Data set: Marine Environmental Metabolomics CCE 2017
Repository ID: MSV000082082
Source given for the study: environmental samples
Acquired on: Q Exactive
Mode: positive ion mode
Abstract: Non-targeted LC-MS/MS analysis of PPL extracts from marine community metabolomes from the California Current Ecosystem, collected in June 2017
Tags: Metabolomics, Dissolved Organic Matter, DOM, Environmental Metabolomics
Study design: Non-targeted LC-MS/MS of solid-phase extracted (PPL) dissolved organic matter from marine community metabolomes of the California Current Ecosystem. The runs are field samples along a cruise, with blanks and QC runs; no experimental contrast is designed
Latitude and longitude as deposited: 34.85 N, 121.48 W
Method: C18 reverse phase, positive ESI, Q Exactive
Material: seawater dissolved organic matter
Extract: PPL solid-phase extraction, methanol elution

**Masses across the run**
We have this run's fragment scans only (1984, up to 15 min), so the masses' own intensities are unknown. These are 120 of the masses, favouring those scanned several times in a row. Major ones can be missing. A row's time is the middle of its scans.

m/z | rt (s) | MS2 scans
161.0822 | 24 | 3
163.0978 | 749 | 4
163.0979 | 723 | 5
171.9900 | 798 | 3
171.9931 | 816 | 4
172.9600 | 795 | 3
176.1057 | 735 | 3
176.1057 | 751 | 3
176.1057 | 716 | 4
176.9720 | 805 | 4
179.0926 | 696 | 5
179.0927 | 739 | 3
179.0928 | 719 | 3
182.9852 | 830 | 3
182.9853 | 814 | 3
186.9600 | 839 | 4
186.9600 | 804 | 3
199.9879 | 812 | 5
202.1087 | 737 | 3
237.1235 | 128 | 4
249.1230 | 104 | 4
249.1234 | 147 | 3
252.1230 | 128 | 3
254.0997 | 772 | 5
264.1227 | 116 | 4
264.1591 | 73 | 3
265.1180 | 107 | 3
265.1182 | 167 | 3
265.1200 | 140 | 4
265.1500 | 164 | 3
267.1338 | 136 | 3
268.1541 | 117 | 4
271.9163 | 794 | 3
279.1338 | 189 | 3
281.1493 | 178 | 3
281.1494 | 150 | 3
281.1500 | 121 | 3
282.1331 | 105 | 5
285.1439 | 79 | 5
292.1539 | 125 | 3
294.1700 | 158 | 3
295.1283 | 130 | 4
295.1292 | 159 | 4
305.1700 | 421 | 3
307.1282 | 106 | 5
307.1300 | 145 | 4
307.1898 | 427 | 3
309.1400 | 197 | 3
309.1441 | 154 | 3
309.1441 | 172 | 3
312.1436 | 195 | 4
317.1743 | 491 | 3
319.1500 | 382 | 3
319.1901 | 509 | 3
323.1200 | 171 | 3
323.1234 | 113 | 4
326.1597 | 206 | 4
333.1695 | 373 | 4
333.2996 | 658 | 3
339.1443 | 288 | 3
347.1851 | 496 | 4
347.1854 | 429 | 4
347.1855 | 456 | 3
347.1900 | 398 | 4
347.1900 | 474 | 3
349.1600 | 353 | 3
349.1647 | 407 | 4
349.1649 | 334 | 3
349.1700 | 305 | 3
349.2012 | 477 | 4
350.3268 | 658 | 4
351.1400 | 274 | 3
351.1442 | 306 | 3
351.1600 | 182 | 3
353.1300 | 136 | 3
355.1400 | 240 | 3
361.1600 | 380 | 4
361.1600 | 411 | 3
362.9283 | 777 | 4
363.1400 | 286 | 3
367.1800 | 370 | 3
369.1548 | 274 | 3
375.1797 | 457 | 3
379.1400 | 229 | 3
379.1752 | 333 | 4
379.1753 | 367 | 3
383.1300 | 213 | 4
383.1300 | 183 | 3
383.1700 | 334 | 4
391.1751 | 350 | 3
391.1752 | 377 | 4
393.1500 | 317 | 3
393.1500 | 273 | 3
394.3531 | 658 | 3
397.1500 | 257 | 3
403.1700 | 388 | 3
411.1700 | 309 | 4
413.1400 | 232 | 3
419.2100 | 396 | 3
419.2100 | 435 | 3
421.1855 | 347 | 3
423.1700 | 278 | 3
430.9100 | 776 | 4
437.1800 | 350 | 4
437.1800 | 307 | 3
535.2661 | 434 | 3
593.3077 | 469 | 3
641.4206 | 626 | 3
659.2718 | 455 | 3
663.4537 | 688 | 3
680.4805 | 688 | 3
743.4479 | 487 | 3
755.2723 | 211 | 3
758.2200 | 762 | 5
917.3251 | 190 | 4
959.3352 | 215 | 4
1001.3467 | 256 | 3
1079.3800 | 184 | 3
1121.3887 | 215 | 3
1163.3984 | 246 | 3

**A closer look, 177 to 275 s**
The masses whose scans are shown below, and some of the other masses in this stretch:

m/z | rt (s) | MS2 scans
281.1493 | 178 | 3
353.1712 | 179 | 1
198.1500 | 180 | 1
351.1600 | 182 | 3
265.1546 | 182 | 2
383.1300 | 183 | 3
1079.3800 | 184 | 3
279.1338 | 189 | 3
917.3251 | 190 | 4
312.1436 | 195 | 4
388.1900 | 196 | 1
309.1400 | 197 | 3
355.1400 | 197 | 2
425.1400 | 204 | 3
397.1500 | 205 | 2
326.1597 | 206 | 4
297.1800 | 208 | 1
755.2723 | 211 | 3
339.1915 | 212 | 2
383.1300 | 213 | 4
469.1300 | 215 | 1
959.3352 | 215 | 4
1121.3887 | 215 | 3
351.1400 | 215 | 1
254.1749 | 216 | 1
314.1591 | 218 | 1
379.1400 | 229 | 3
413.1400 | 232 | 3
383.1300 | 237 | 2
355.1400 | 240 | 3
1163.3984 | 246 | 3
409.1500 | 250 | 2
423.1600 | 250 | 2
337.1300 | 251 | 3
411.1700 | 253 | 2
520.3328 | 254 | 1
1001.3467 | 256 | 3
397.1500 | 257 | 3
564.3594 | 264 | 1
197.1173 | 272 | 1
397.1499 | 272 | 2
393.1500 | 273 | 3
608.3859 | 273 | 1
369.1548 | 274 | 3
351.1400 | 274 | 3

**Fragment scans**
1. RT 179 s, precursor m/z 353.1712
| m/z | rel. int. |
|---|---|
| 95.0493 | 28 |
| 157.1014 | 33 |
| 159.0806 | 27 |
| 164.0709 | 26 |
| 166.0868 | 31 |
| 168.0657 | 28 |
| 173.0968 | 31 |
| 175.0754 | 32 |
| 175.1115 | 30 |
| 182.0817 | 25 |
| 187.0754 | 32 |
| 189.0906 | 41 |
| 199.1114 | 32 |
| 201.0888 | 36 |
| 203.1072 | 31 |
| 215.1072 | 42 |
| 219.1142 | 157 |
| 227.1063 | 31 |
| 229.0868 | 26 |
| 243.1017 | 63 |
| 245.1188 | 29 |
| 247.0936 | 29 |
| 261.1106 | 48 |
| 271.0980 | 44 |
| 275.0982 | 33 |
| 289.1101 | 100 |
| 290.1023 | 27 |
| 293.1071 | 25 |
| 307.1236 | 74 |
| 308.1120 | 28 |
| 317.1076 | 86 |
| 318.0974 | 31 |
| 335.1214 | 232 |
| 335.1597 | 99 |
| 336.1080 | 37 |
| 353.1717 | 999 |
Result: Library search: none. Formula: undetermined. Fragments with one fitting formula: 168.0657 C8H10NO3+, 166.0868 C9H12NO2+, 95.0493 C6H7O+.

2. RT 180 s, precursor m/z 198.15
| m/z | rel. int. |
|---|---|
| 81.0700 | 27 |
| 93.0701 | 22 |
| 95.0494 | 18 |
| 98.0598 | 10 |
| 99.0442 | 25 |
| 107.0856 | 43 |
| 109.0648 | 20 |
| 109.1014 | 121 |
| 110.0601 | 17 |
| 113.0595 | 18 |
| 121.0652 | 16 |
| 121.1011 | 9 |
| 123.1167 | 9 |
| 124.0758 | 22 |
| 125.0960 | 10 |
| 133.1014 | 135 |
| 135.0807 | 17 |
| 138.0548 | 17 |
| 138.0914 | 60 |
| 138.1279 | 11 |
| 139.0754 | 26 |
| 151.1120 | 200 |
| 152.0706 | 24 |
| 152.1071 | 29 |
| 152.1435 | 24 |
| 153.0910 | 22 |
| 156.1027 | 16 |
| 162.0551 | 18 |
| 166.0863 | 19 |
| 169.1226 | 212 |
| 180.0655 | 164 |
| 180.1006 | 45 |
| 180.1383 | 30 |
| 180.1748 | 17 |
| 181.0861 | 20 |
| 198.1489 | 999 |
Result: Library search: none. Formula: undetermined. Fragments with one fitting formula: 169.1226 C10H17O2+, 156.1027 C8H14NO2+, 152.1435 C10H18N+, 152.1071 C9H14NO+, 151.1120 C10H15O+, 138.0914 C8H12NO+, 124.0758 C7H10NO+, 113.0595 C6H9O2+, 110.0601 C6H8NO+, 109.1014 C8H13+, 109.0648 C7H9O+, 107.0856 C8H11+, 99.0442 C5H7O2+, 95.0494 C6H7O+, 93.0701 C7H9+, 81.0700 C6H9+.

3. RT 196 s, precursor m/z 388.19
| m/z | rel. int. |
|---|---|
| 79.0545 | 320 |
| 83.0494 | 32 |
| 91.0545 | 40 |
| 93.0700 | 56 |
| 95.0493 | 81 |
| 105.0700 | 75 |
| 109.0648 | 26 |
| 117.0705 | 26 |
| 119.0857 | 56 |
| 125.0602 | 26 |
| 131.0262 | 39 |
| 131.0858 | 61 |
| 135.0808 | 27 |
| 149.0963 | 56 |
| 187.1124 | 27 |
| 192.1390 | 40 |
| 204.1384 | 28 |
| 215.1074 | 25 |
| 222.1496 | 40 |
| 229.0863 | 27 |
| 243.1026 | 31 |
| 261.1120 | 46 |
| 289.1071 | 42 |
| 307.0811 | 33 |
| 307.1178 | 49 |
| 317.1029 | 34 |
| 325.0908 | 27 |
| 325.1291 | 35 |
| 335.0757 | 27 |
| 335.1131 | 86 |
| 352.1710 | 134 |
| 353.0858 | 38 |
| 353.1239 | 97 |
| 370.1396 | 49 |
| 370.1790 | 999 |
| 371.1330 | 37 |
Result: Likely metal adduct ion. (p = 0.50)

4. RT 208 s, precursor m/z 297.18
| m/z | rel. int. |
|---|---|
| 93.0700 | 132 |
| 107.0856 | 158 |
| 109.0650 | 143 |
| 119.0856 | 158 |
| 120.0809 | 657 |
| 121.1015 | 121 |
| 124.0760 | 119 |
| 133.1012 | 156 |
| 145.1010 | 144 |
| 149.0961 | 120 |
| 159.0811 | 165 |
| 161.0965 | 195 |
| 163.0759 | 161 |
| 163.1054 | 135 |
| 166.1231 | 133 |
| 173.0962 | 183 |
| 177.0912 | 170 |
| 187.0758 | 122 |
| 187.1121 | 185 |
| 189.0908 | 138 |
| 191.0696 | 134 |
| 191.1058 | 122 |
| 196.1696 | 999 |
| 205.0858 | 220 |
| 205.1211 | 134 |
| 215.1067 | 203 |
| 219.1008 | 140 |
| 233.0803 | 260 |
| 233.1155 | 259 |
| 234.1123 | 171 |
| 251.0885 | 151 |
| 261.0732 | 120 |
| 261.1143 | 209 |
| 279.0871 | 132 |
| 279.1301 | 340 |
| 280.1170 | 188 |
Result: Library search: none. Formula: undetermined. Fragments with one fitting formula: 166.1231 C10H16NO+, 149.0961 C10H13O+, 124.0760 C7H10NO+, 121.1015 C9H13+, 120.0809 C8H10N+, 119.0856 C9H11+, 109.0650 C7H9O+, 107.0856 C8H11+, 93.0700 C7H9+.

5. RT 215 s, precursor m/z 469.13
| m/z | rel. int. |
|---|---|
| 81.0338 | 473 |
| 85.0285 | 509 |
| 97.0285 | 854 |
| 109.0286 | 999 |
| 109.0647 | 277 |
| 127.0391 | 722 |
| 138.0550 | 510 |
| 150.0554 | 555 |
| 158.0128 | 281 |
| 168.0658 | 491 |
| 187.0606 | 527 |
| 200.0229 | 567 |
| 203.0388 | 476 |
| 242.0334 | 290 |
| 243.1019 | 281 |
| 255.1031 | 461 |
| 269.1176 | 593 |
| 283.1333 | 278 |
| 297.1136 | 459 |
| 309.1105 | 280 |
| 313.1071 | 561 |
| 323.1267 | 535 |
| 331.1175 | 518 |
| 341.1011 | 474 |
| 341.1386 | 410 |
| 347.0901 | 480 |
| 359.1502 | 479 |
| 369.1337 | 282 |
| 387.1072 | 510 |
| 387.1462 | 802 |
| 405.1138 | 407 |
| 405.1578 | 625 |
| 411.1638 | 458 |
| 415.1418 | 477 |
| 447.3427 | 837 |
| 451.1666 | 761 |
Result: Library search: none. Formula: undetermined. Fragments with one fitting formula: 168.0658 C8H10NO3+, 138.0550 C7H8NO2+, 127.0391 C6H7O3+, 109.0647 C7H9O+, 109.0286 C6H5O2+, 97.0285 C5H5O2+, 85.0285 C4H5O2+, 81.0338 C5H5O+.

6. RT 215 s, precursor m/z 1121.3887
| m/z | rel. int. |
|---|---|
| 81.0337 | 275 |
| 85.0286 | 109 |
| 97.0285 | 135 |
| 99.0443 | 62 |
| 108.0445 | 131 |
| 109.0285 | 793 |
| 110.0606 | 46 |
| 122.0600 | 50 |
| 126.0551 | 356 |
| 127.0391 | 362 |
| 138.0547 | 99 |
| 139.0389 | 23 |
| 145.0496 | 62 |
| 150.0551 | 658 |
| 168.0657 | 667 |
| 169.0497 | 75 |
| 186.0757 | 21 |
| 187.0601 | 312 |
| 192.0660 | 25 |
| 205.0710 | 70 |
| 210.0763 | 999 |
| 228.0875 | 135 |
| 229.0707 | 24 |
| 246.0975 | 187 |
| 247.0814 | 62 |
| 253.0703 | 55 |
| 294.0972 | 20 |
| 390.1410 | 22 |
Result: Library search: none. Formula: undetermined. Fragments with one fitting formula: 169.0497 C8H9O4+, 168.0657 C8H10NO3+, 145.0496 C6H9O4+, 127.0391 C6H7O3+, 126.0551 C6H8NO2+, 122.0600 C7H8NO+, 109.0285 C6H5O2+, 108.0445 C6H6NO+, 99.0443 C5H7O2+, 97.0285 C5H5O2+, 85.0286 C4H5O2+, 81.0337 C5H5O+.

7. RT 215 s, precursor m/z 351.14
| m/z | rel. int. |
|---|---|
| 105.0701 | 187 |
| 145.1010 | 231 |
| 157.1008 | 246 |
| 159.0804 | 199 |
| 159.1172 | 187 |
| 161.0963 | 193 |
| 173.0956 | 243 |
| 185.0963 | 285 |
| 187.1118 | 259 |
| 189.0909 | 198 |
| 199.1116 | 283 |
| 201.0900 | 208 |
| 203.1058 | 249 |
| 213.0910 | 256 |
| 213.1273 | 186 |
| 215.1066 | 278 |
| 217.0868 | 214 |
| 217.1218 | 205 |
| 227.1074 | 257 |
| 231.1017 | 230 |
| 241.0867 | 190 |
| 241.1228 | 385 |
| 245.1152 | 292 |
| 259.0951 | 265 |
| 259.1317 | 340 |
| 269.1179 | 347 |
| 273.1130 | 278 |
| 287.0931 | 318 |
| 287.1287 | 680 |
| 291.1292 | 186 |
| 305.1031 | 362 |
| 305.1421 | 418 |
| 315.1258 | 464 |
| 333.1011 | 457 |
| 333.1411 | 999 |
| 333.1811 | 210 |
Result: Reads as calcium adduct ion (CaC18H28O2Cl+). (p = 0.57)

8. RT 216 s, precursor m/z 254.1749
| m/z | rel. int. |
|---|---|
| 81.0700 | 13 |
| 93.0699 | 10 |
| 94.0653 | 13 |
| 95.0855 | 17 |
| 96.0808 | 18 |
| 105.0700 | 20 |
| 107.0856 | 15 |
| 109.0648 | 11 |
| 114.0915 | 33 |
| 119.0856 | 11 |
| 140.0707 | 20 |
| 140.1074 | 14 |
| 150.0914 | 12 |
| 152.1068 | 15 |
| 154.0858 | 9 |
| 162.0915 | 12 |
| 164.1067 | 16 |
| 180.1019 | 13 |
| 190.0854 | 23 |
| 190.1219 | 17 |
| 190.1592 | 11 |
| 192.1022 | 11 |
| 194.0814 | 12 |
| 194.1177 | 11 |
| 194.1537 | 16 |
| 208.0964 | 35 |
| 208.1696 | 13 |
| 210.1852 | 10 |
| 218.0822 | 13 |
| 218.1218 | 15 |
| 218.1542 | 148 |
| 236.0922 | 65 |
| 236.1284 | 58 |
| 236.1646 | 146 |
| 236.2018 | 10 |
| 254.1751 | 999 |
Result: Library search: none. Formula: undetermined. Fragments with one fitting formula: 152.1068 C9H14NO+, 150.0914 C9H12NO+, 140.1074 C8H14NO+, 140.0707 C7H10NO2+, 119.0856 C9H11+, 114.0915 C6H12NO+, 109.0648 C7H9O+, 107.0856 C8H11+, 105.0700 C8H9+, 96.0808 C6H10N+, 95.0855 C7H11+, 94.0653 C6H8N+, 93.0699 C7H9+, 81.0700 C6H9+.

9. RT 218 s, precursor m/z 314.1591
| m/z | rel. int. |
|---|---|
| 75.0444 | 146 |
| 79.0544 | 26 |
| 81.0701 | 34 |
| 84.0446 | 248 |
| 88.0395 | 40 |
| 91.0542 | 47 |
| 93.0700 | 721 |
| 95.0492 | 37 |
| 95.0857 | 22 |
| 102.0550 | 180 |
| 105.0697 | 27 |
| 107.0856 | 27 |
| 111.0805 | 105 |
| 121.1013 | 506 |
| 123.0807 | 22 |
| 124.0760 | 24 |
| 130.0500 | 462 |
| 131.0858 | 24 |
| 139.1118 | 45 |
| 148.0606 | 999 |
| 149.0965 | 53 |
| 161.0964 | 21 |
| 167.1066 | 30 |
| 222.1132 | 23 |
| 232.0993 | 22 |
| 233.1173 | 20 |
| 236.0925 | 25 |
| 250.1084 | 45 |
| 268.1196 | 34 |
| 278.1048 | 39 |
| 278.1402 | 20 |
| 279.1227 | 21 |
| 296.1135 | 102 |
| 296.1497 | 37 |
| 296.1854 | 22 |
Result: [M+H]+ of C15H23NO6; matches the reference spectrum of CC(=CCNC(CCC(=O)O)C(=O)O)CCC=C(C)C(=O)O.
Fragment ions:
- 75.0444: C3H7O2+
- 79.0544: C6H7+
- 81.0701: C6H9+
- 84.0446: C4H6NO+
- 91.0542: C7H7+
- 93.0700: C7H9+
- 95.0492: C6H7O+
- 95.0857: C7H11+
- 102.0550: C4H8NO2+
- 105.0697: C8H9+
- 107.0856: C8H11+
- 111.0805: C7H11O+
- 121.1013: C9H13+
- 123.0807: C8H11O+
- 130.0500: C5H8NO3+
- 131.0858: C10H11+
- 139.1118: C9H15O+
- 148.0606: C5H10NO4+ from *NC(CCC(=O)O)C(=O)O
- 149.0965: C10H13O+
- 167.1066: C10H15O2+ from *CC=C(C)CCC=C(C)C(=O)O

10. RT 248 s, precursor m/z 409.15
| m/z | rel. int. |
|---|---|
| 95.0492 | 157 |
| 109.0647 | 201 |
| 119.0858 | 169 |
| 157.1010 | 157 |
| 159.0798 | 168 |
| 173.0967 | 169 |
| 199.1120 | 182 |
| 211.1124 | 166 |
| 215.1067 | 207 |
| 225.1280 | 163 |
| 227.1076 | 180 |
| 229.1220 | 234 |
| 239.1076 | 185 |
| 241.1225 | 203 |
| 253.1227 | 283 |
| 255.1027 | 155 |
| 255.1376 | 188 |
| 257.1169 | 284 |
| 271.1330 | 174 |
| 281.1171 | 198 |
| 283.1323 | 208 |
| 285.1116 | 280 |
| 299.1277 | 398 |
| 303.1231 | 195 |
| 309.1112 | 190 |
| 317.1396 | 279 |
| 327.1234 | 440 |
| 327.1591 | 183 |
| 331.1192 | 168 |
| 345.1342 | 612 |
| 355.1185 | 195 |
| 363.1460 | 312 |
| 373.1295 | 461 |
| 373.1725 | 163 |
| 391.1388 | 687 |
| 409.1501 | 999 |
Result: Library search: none. Formula: undetermined. Fragments with one fitting formula: 119.0858 C9H11+, 109.0647 C7H9O+, 95.0492 C6H7O+.

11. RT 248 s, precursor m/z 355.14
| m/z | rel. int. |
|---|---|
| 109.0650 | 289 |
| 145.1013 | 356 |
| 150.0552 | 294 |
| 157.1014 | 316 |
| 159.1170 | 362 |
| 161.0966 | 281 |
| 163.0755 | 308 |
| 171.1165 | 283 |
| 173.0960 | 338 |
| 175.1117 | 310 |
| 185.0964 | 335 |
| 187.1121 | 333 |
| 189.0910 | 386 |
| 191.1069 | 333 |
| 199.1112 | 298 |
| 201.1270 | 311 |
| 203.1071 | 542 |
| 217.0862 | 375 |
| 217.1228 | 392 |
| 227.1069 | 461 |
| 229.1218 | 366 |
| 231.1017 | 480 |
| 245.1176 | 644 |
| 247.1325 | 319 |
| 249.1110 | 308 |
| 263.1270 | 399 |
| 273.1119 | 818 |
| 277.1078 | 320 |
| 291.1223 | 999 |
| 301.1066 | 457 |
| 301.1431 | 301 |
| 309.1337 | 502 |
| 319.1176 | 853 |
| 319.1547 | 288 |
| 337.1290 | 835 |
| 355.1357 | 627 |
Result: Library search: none. Formula: undetermined. Fragments with one fitting formula: 171.1165 C13H15+, 159.1170 C12H15+, 109.0650 C7H9O+.

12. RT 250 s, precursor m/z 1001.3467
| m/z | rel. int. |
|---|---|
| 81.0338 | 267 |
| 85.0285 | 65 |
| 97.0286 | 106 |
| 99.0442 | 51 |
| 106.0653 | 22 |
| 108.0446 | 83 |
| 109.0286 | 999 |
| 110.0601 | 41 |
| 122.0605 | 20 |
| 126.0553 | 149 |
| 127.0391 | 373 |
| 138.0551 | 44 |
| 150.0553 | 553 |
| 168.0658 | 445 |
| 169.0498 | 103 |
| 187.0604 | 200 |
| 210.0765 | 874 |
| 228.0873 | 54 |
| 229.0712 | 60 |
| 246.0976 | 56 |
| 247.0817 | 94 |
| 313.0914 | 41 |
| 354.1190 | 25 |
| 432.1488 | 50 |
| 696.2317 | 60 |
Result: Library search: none. Formula: undetermined. Fragments with one fitting formula: 169.0498 C8H9O4+, 168.0658 C8H10NO3+, 127.0391 C6H7O3+, 126.0553 C6H8NO2+, 109.0286 C6H5O2+, 108.0446 C6H6NO+, 99.0442 C5H7O2+, 97.0286 C5H5O2+, 85.0285 C4H5O2+, 81.0338 C5H5O+.

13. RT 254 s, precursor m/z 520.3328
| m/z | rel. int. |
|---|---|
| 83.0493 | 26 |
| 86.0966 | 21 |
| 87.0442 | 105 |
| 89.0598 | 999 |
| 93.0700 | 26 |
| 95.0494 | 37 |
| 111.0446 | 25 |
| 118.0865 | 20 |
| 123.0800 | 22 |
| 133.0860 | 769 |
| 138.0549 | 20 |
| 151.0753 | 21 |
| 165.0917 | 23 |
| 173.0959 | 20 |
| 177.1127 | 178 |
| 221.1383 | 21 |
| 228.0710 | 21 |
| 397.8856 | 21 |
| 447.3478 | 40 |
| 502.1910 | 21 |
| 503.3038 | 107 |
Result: [M+NH4]+ of C22H46O12. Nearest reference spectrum undecaethylene glycol, O(CCOCCOCCOCCOCCO)CCOCCOCCOCCOCCOCCO; the fit is partial, so an isomer is as likely.
Fragment ions:
- 87.0442: C4H7O2+
- 89.0598: C4H9O2+
- 177.1127: C8H17O4+
- 221.1383: C10H21O5+

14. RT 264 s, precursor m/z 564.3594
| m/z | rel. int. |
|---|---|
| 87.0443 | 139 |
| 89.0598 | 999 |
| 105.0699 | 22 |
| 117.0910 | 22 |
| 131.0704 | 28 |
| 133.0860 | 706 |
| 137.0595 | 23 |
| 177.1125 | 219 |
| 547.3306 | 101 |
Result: [M+NH4]+ of C24H50O13. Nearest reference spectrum dodecaethylene glycol, OCCOCCOCCOCCOCCOCCOCCOCCOCCOCCOCCOCCO; the fit is partial, so an isomer is as likely.
Fragment ions:
- 87.0443: C4H7O2+
- 89.0598: C4H9O2+
- 117.0910: C6H13O2+
- 131.0704: C6H11O3+
- 177.1125: C8H17O4+

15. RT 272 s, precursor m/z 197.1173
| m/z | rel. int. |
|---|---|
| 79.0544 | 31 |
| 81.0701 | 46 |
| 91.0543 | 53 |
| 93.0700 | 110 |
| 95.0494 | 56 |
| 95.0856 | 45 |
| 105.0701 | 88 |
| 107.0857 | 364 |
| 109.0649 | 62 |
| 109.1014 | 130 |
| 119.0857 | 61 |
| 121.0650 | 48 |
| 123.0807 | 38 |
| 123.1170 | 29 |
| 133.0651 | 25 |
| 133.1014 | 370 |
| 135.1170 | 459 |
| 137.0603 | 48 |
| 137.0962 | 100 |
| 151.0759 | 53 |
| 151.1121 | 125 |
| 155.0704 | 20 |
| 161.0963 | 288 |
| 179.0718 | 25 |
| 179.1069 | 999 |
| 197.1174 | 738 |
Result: [M+H]+, C11H16O3, CC1(C)CC(O)CC2(C)OC(=O)C=C12, Loliolide [level 2].
Fragment ions:
- 79.0544: C6H7+
- 81.0701: C6H9+
- 91.0543: C7H7+
- 93.0700: C7H9+
- 95.0494: C6H7O+
- 95.0856: C7H11+
- 105.0701: C8H9+
- 107.0857: C8H11+
- 109.0649: C7H9O+
- 109.1014: C8H13+
- 119.0857: C9H11+
- 121.0650: C8H9O+
- 123.0807: C8H11O+
- 123.1170: C9H15+
- 135.1170: C10H15+
- 137.0603: C8H9O2+
- 137.0962: C9H13O+
- 151.0759: C9H11O2+
- 151.1121: C10H15O+
- 161.0963: C11H13O+
- 179.1069: C11H15O2+
- 197.1174: C11H17O3+ (precursor)

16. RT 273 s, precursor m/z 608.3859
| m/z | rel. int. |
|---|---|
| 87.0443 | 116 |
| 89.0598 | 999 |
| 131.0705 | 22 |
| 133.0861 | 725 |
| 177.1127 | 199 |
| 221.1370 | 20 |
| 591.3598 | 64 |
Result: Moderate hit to HO-PEG13-OH, OCCOCCOCCOCCOCCOCCOCCOCCOCCOCCOCCOCCOCCO; C26H54O14 as [M+NH4]+. The formula is firmer than the structure.
Fragment ions:
- 87.0443: C4H7O2+
- 89.0598: C4H9O2+
- 177.1127: C8H17O4+

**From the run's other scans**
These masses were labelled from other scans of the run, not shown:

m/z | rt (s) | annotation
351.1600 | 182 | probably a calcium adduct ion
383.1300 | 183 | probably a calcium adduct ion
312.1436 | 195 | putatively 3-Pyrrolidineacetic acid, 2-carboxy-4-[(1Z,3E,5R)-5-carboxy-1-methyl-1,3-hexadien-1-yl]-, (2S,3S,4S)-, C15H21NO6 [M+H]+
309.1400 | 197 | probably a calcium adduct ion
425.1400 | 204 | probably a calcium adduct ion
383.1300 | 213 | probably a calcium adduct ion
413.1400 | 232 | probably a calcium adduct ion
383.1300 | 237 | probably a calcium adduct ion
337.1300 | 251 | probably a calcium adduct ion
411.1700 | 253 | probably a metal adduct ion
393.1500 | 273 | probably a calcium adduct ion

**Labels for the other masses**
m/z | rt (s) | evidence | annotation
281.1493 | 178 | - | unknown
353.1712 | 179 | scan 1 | unknown
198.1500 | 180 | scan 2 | unknown
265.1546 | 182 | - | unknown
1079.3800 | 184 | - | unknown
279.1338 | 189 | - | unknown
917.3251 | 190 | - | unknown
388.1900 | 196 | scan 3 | probably a metal adduct ion
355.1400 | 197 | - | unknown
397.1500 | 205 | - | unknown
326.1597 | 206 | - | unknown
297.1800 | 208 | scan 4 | unknown
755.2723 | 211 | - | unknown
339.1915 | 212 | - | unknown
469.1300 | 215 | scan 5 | unknown
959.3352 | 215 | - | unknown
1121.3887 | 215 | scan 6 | unknown
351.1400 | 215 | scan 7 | probably a calcium adduct ion
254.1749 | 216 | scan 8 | unknown
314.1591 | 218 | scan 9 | putatively CC(=CCNC(CCC(=O)O)C(=O)O)CCC=C(C)C(=O)O, C15H23NO6 [M+H]+
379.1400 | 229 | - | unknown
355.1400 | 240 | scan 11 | unknown
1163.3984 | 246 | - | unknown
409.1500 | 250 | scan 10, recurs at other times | unknown (perhaps background, or a peak's tail)
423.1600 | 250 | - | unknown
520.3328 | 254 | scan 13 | tentatively undecaethylene glycol or an isomer, C22H46O12 [M+NH4]+, usually a lab contaminant
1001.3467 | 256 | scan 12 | unknown
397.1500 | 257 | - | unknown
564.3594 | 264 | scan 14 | tentatively dodecaethylene glycol or an isomer, C24H50O13 [M+NH4]+, usually a lab contaminant
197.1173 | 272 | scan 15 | putatively Loliolide, C11H16O3 [M+H]+
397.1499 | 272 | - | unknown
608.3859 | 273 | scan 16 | tentatively HO-PEG13-OH or an isomer, C26H54O14 [M+NH4]+, usually a lab contaminant
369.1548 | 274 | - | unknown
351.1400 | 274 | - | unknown